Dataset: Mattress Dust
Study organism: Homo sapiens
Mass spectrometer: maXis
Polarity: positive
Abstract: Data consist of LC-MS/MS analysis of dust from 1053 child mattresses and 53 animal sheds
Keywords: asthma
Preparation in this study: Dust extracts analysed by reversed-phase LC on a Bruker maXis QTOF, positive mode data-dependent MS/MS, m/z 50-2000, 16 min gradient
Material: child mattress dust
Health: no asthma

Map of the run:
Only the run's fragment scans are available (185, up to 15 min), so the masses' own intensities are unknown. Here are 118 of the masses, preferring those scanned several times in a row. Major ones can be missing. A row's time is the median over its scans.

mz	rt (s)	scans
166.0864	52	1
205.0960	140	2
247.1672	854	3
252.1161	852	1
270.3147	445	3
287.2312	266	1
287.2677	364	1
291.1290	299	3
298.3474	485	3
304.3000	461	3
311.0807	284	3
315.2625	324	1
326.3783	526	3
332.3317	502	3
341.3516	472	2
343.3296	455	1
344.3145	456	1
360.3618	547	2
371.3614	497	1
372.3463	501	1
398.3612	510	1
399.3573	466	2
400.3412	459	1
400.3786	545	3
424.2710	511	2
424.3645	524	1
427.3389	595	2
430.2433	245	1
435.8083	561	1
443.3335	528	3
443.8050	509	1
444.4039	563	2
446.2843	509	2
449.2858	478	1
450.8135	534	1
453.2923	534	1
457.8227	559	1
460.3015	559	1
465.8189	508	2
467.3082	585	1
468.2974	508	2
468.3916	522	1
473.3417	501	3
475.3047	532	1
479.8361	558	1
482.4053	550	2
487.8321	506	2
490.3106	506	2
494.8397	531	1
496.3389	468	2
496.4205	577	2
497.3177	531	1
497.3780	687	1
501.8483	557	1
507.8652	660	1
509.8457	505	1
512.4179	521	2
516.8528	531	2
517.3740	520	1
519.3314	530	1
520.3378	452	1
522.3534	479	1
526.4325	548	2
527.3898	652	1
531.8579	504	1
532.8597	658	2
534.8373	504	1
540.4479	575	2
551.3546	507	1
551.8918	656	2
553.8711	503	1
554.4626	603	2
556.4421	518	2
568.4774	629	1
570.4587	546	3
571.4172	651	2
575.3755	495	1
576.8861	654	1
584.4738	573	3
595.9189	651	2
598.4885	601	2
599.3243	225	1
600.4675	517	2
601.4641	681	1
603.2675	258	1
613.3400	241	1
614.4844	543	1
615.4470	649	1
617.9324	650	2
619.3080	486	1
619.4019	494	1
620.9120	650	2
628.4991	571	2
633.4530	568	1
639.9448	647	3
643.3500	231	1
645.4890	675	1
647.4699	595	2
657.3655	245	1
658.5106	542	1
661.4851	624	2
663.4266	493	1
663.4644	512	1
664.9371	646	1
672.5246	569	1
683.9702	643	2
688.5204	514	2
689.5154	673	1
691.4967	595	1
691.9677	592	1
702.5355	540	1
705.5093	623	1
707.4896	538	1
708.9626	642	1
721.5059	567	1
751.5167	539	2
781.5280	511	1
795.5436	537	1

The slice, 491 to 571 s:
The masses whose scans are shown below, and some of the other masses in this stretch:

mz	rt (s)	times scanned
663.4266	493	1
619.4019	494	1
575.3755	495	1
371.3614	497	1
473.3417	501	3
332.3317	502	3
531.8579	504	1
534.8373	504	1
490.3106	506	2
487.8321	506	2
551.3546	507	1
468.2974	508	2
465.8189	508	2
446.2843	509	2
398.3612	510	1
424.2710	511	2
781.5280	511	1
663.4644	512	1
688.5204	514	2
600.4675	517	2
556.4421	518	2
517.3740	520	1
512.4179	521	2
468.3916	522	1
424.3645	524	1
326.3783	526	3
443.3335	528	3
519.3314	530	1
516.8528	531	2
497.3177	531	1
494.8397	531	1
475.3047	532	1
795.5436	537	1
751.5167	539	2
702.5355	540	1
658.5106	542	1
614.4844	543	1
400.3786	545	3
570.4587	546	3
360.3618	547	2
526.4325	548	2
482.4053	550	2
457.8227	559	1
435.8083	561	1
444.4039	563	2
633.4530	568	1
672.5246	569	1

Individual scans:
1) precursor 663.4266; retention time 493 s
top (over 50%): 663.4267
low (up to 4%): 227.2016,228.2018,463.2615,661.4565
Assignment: Ion formula probably C32H64NaO12+. A better scan would help confirm this.

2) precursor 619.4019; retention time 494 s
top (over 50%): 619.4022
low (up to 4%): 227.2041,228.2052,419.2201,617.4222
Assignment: Ion formula probably C30H60NaO11+. A better scan would help confirm this.

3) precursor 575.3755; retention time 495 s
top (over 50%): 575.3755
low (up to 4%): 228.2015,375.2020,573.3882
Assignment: Ion formula probably C28H56NaO10+. A better scan would help confirm this.

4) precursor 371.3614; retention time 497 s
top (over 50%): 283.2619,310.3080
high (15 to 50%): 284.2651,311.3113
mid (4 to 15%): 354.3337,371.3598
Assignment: Ion C22H47N2O2+, likely [M+H]+ of C22H46N2O2; structure open.
Peak formulas, by exact mass: m/z 371.3598 C22H47N2O2+ (precursor); m/z 354.3337 C22H44NO2+; m/z 310.3080 C20H40NO+; m/z 283.2619 C18H35O2+

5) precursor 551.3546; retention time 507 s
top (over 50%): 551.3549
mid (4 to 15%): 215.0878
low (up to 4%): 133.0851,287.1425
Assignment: Ion formula probably C31H51O8+. A better scan would help confirm this.
Peak formulas, by exact mass: m/z 551.3549 C31H51O8+ (precursor); m/z 287.1425 C21H19O+; m/z 215.0878 C17H11+

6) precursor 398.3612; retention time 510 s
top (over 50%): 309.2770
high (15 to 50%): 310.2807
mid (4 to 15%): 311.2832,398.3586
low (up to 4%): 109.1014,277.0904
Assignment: Tentatively CCCCCCCCC=CCCCCCCCC(=O)OCC[N+](C)(C)CCO or a related isomer (C24H48NO3, [M]+). Class: Fatty Acyls.
Peak formulas, by exact mass: m/z 398.3586 C24H48NO3+ (precursor); m/z 309.2770 C20H37O2+

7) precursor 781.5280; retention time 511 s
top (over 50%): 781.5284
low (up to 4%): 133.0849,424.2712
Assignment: Tentatively CCCCCCCCCCCCOCCOCCOCCOCCOCCOCCOCCOCCOCCOCCOCCOCCOCCO or a related isomer (C38H78O14, [M+Na]+). Class: Organooxygen compounds. This ion alone may not settle the call.

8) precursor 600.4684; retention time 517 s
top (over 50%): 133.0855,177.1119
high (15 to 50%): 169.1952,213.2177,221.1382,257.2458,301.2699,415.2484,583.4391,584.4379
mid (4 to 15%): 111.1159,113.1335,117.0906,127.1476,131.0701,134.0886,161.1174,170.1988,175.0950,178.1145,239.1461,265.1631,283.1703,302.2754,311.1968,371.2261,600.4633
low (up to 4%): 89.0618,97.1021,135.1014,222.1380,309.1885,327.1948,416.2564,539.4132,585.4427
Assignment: Tentatively Polidocanol, CCCCCCCCCCCCOCCOCCOCCOCCOCCOCCOCCOCCOCCO or a related isomer (C30H62O10, [M+NH4]+). Class: Organooxygen compounds.
Peak formulas, by exact mass: m/z 600.4633 C30H66NO10+ (precursor); m/z 584.4379 C29H62NO10+; m/z 583.4391 C30H63O10+; m/z 371.2261 C16H35O9+; m/z 311.1968 C21H27O2+; m/z 301.2699 C18H37O3+; m/z 283.1703 C19H23O2+; m/z 265.1631 C12H25O6+; m/z 257.2458 C16H33O2+; m/z 239.1461 C10H23O6+; m/z 221.1382 C10H21O5+; m/z 175.0950 C8H15O4+; m/z 169.1952 C12H25+; m/z 161.1174 C8H17O3+; m/z 131.0701 C6H11O3+; m/z 127.1476 C9H19+; m/z 117.0906 C6H13O2+; m/z 113.1335 C8H17+; m/z 111.1159 C8H15+

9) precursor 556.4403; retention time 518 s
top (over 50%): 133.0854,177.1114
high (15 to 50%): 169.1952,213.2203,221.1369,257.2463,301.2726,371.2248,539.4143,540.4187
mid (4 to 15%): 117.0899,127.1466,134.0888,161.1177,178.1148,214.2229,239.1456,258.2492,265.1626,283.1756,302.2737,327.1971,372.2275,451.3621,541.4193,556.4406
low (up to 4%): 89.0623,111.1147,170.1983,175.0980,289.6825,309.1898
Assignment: Tentatively Octaethylene glycol monododecyl ether, CCCCCCCCCCCCOCCOCCOCCOCCOCCOCCOCCOCCO or a related isomer (C28H58O9, [M+NH4]+). Class: Organooxygen compounds.
Peak formulas, by exact mass: m/z 556.4406 C28H62NO9+ (precursor); m/z 539.4143 C28H59O9+; m/z 451.3621 C24H51O7+; m/z 371.2248 C16H35O9+; m/z 301.2726 C18H37O3+; m/z 283.1756 C12H27O7+; m/z 265.1626 C12H25O6+; m/z 257.2463 C16H33O2+; m/z 239.1456 C17H19O+; m/z 221.1369 C10H21O5+; m/z 213.2203 C14H29O+; m/z 169.1952 C12H25+; m/z 161.1177 C8H17O3+; m/z 127.1466 C9H19+; m/z 117.0899 C6H13O2+

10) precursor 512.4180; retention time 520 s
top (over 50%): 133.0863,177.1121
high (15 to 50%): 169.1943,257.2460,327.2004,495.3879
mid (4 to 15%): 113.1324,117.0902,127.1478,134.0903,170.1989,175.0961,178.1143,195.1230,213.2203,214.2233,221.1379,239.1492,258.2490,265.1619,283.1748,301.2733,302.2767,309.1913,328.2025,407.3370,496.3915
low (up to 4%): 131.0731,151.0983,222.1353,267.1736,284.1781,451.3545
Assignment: Tentatively Dodecylheptaglycol, CCCCCCCCCCCCOCCOCCOCCOCCOCCOCCOCCO or a related isomer (C26H54O8, [M+NH4]+). Class: Organooxygen compounds.
Peak formulas, by exact mass: m/z 495.3879 C26H55O8+; m/z 407.3370 C22H47O6+; m/z 327.2004 C14H31O8+; m/z 283.1748 C12H27O7+; m/z 265.1619 C12H25O6+; m/z 257.2460 C16H33O2+; m/z 239.1492 C10H23O6+; m/z 221.1379 C10H21O5+; m/z 213.2203 C14H29O+; m/z 195.1230 C8H19O5+; m/z 175.0961 C8H15O4+; m/z 169.1943 C12H25+; m/z 127.1478 C9H19+; m/z 117.0902 C6H13O2+; m/z 113.1324 C8H17+

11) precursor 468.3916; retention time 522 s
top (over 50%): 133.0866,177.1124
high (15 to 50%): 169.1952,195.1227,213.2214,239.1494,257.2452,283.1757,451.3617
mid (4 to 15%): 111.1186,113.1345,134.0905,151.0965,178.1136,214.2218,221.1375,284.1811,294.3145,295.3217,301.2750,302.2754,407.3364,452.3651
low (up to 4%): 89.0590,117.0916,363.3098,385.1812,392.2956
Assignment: Tentatively Hexaethylene glycol monododecyl ether, CCCCCCCCCCCCOCCOCCOCCOCCOCCOCCO or a related isomer (C24H50O7, [M+NH4]+). Class: Organooxygen compounds.
Peak formulas, by exact mass: m/z 451.3617 C24H51O7+; m/z 407.3364 C22H47O6+; m/z 283.1757 C12H27O7+; m/z 257.2452 C16H33O2+; m/z 239.1494 C10H23O6+; m/z 213.2214 C14H29O+; m/z 195.1227 C8H19O5+; m/z 169.1952 C12H25+; m/z 151.0965 C6H15O4+; m/z 111.1186 C8H15+

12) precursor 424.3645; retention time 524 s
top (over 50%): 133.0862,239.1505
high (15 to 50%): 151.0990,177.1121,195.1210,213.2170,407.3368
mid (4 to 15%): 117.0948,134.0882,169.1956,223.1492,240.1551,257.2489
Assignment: [M+NH4]+ of C22H46O6; probably Laureth-5, CCCCCCCCCCCCOCCOCCOCCOCCOCCO or a near isomer. Class: Organooxygen compounds.
Peak formulas, by exact mass: m/z 407.3368 C22H47O6+; m/z 239.1505 C10H23O6+; m/z 195.1210 C8H19O5+; m/z 169.1956 C12H25+
Ranked candidates for C22H46O6 [M+NH4]+: Laureth-5, CCCCCCCCCCCCOCCOCCOCCOCCOCCO: 42%; CCCCCCCCCCC(C)OCCOCCOCCOCCOCCO: 17%; CCCCCCCCCC(CC)OCCOCCOCCOCCOCCO: 4%; CCCCCCCC(CCCC)OCCOCCOCCOCCOCCO: 3%; other: 34%

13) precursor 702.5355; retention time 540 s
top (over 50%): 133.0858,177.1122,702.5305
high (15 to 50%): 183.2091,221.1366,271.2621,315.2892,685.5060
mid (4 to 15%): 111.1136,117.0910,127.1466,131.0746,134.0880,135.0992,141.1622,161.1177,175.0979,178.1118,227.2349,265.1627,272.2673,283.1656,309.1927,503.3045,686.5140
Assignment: Ion C35H76NO12+, likely [M+NH4]+ of C35H72O12; structure open. Class: Organooxygen compounds.
Peak formulas, by exact mass: m/z 702.5305 C35H76NO12+ (precursor); m/z 685.5060 C35H73O12+; m/z 503.3045 C22H47O12+; m/z 315.2892 C19H39O3+; m/z 309.1927 C14H29O7+; m/z 271.2621 C17H35O2+; m/z 265.1627 C12H25O6+; m/z 227.2349 C15H31O+; m/z 221.1366 C10H21O5+; m/z 183.2091 C13H27+; m/z 175.0979 C8H15O4+; m/z 161.1177 C8H17O3+; m/z 141.1622 C10H21+; m/z 127.1466 C9H19+; m/z 117.0910 C6H13O2+
Ranked candidates for C35H72O12 [M+NH4]+: CCCCCCCCCCCCCOCCOCCOCCOCCOCCOCCOCCOCCOCCOCCOCCO: 32%; CC(C)CCCCCCCCCCOCCOCCOCCOCCOCCOCCOCCOCCOCCOCCOCCO: 4%; other: 64%

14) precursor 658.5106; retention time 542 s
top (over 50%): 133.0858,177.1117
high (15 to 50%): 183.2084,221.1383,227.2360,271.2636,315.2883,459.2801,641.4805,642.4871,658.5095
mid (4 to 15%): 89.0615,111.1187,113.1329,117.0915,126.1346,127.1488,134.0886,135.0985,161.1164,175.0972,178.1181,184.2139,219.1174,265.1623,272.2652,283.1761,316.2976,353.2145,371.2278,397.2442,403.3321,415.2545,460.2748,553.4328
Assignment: Tentatively C13-Alcohol-10-ethoxylate, CCCCCCCCCCCCCOCCOCCOCCOCCOCCOCCOCCOCCOCCOCCO or a related isomer (C33H68O11, [M+NH4]+).
Peak formulas, by exact mass: m/z 658.5095 C33H72NO11+ (precursor); m/z 641.4805 C33H69O11+; m/z 553.4328 C29H61O9+; m/z 460.2748 C19H42NO11+; m/z 459.2801 C20H43O11+; m/z 415.2545 C18H39O10+; m/z 371.2278 C16H35O9+; m/z 316.2976 C22H38N+; m/z 315.2883 C19H39O3+; m/z 283.1761 C12H27O7+; m/z 271.2636 C17H35O2+; m/z 265.1623 C12H25O6+; m/z 227.2360 C15H31O+; m/z 221.1383 C10H21O5+; m/z 219.1174 C17H15+; m/z 175.0972 C8H15O4+; m/z 161.1164 C8H17O3+; m/z 127.1488 C9H19+; m/z 117.0915 C6H13O2+; m/z 113.1329 C8H17+; m/z 89.0615 C4H9O2+
Ranked candidates for C33H68O11 [M+NH4]+: C13-Alcohol-10-ethoxylate, CCCCCCCCCCCCCOCCOCCOCCOCCOCCOCCOCCOCCOCCOCCO: 41%; CC(C)CCCCCCCCCCOCCOCCOCCOCCOCCOCCOCCOCCOCCOCCO: 4%; other: 55%

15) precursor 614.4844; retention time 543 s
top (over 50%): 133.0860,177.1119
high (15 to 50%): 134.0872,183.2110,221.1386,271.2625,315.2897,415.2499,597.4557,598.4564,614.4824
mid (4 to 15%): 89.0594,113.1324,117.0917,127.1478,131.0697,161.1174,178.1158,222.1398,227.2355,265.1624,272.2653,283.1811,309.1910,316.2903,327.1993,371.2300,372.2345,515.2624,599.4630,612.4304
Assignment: Tentatively CCCCCCCCCCCCCOCCOCCOCCOCCOCCOCCOCCOCCOCCO or a related isomer (C31H64O10, [M+NH4]+). Class: Organooxygen compounds.
Peak formulas, by exact mass: m/z 614.4824 C31H68NO10+ (precursor); m/z 597.4557 C31H65O10+; m/z 415.2499 C18H39O10+; m/z 371.2300 C16H35O9+; m/z 327.1993 C14H31O8+; m/z 315.2897 C19H39O3+; m/z 309.1910 C14H29O7+; m/z 271.2625 C17H35O2+; m/z 265.1624 C12H25O6+; m/z 227.2355 C15H31O+; m/z 221.1386 C10H21O5+; m/z 183.2110 C13H27+; m/z 161.1174 C8H17O3+; m/z 131.0697 C6H11O3+; m/z 127.1478 C9H19+; m/z 117.0917 C6H13O2+; m/z 113.1324 C8H17+; m/z 89.0594 C4H9O2+
Ranked candidates for C31H64O10 [M+NH4]+: CCCCCCCCCCCCCOCCOCCOCCOCCOCCOCCOCCOCCOCCO: 37%; CC(C)CCCCCCCCCCOCCOCCOCCOCCOCCOCCOCCOCCOCCO: 6%; CCCCCCCCCCC(C)COCCOCCOCCOCCOCCOCCOCCOCCOCCO: 4%; other: 53%

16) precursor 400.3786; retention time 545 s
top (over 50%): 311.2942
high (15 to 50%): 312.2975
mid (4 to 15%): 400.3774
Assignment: Tentatively 2-hydroxyethyl-dimethyl-(2-octadecanoyloxyethyl)azanium, CCCCCCCCCCCCCCCCCC(=O)OCC[N+](C)(C)CCO or a related isomer (C24H50NO3, [M]+).
Peak formulas, by exact mass: m/z 400.3774 C24H50NO3+ (precursor); m/z 311.2942 C20H39O2+

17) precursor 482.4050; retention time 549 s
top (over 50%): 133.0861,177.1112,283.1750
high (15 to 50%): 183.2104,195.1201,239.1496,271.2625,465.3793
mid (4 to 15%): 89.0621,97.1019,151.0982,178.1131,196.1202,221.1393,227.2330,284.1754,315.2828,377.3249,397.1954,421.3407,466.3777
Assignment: Ion C25H56NO7+, likely [M+NH4]+ of C25H52O7; structure open.
Peak formulas, by exact mass: m/z 466.3777 C24H52NO7+; m/z 465.3793 C25H53O7+; m/z 377.3249 C21H45O5+; m/z 283.1750 C12H27O7+; m/z 239.1496 C10H23O6+; m/z 183.2104 C13H27+; m/z 151.0982 C6H15O4+; m/z 97.1019 C7H13+
Ranked candidates for C25H52O7 [M+NH4]+: CCCCCCCCCCCCCOCCOCCOCCOCCOCCOCCO: 24%; CCCCCCCCCCCC(C)OCCOCCOCCOCCOCCOCCO (in silico): 8%; other: 68%

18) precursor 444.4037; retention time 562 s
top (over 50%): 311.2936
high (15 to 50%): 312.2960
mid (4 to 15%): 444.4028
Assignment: Ion formula probably C26H54NO4+.
Peak formulas, by exact mass: m/z 444.4028 C26H54NO4+ (precursor); m/z 311.2936 C20H39O2+
Ranked candidates for C26H54NO4 [M]+: CCCCCCCCCCCCCCCCCC(=O)OCC[N+](C)(C)CCOCCO (in silico): 11%; other: 89%

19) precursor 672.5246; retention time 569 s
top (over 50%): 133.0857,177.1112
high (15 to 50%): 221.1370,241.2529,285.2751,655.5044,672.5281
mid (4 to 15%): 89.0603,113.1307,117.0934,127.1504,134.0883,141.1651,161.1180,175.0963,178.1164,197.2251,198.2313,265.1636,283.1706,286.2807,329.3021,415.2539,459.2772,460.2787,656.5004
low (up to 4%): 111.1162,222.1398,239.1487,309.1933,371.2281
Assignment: Tentatively CCCCCCCCCCCCCCOCCOCCOCCOCCOCCOCCOCCOCCOCCOCCO or a related isomer (C34H70O11, [M+NH4]+). Class: Organooxygen compounds.
Peak formulas, by exact mass: m/z 672.5281 C34H74NO11+ (precursor); m/z 656.5004 C33H70NO11+; m/z 655.5044 C34H71O11+; m/z 460.2787 C19H42NO11+; m/z 459.2772 C20H43O11+; m/z 415.2539 C18H39O10+; m/z 329.3021 C20H41O3+; m/z 283.1706 C19H23O2+; m/z 265.1636 C12H25O6+; m/z 241.2529 C16H33O+; m/z 221.1370 C10H21O5+; m/z 197.2251 C14H29+; m/z 175.0963 C8H15O4+; m/z 161.1180 C8H17O3+; m/z 141.1651 C10H21+; m/z 113.1307 C8H17+; m/z 89.0603 C4H9O2+

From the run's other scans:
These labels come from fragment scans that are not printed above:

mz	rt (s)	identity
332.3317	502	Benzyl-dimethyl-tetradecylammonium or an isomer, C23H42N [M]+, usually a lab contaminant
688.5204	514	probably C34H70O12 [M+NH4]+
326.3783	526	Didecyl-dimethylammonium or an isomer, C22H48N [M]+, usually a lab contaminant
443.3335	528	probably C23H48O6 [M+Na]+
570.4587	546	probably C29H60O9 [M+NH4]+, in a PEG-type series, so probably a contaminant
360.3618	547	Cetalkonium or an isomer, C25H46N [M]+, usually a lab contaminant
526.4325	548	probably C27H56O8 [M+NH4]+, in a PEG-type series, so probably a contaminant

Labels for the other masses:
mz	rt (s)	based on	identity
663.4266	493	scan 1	tentatively C32H64NaO12+
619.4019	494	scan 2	tentatively C30H60NaO11+
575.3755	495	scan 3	tentatively C28H56NaO10+
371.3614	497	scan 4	probably C22H46N2O2 [M+H]+
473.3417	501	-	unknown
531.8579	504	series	probably an ethoxylated polymer, one of a series with steps of C2H4O
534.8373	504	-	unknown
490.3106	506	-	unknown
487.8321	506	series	probably an ethoxylated polymer, one of a series with steps of C2H4O
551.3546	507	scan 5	tentatively C31H51O8+
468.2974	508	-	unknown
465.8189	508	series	probably an ethoxylated polymer, one of a series with steps of C2H4O
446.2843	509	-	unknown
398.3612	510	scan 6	tentatively CCCCCCCCC=CCCCCCCCC(=O)OCC[N+](C)(C)CCO or an isomer, C24H48NO3 [M]+, usually a lab contaminant
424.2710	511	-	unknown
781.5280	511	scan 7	tentatively CCCCCCCCCCCCOCCOCCOCCOCCOCCOCCOCCOCCOCCOCCOCCOCCOCCO or an isomer, C38H78O14 [M+Na]+, usually a lab contaminant
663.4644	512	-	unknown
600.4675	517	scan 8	tentatively Polidocanol or an isomer, C30H62O10 [M+NH4]+, usually a lab contaminant
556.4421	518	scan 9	tentatively Octaethylene glycol monododecyl ether or an isomer, C28H58O9 [M+NH4]+, usually a lab contaminant
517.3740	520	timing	probably [M+Na]+ of the molecule that gives 512.4179 (tentatively Dodecylheptaglycol or an isomer), usually a lab contaminant
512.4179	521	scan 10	tentatively Dodecylheptaglycol or an isomer, C26H54O8 [M+NH4]+, usually a lab contaminant
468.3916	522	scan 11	tentatively Hexaethylene glycol monododecyl ether or an isomer, C24H50O7 [M+NH4]+, usually a lab contaminant
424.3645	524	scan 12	likely Laureth-5 or an isomer, C22H46O6 [M+NH4]+, usually a lab contaminant
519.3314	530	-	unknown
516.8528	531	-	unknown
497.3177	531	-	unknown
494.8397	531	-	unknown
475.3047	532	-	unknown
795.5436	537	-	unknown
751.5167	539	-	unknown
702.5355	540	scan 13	probably C35H72O12 [M+NH4]+, in a PEG-type series, so probably a contaminant
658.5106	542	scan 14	tentatively C13-Alcohol-10-ethoxylate or an isomer, C33H68O11 [M+NH4]+, usually a lab contaminant
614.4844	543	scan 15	tentatively CCCCCCCCCCCCCOCCOCCOCCOCCOCCOCCOCCOCCOCCO or an isomer, C31H64O10 [M+NH4]+, usually a lab contaminant
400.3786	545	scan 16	tentatively 2-hydroxyethyl-dimethyl-(2-octadecanoyloxyethyl)azanium or an isomer, C24H50NO3 [M]+, usually a lab contaminant
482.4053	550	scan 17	probably C25H52O7 [M+NH4]+, in a PEG-type series, so probably a contaminant
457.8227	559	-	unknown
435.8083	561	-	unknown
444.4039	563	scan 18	tentatively C26H54NO4+
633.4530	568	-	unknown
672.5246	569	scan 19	tentatively CCCCCCCCCCCCCCOCCOCCOCCOCCOCCOCCOCCOCCOCCOCCO or an isomer, C34H70O11 [M+NH4]+, usually a lab contaminant

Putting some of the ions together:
- At 521 s, 2 masses probably come from one molecule, tentatively Dodecylheptaglycol or an isomer (C26H54O8), usually a lab contaminant: 512.4179 [M+NH4]+ and 517.3740 [M+Na]+.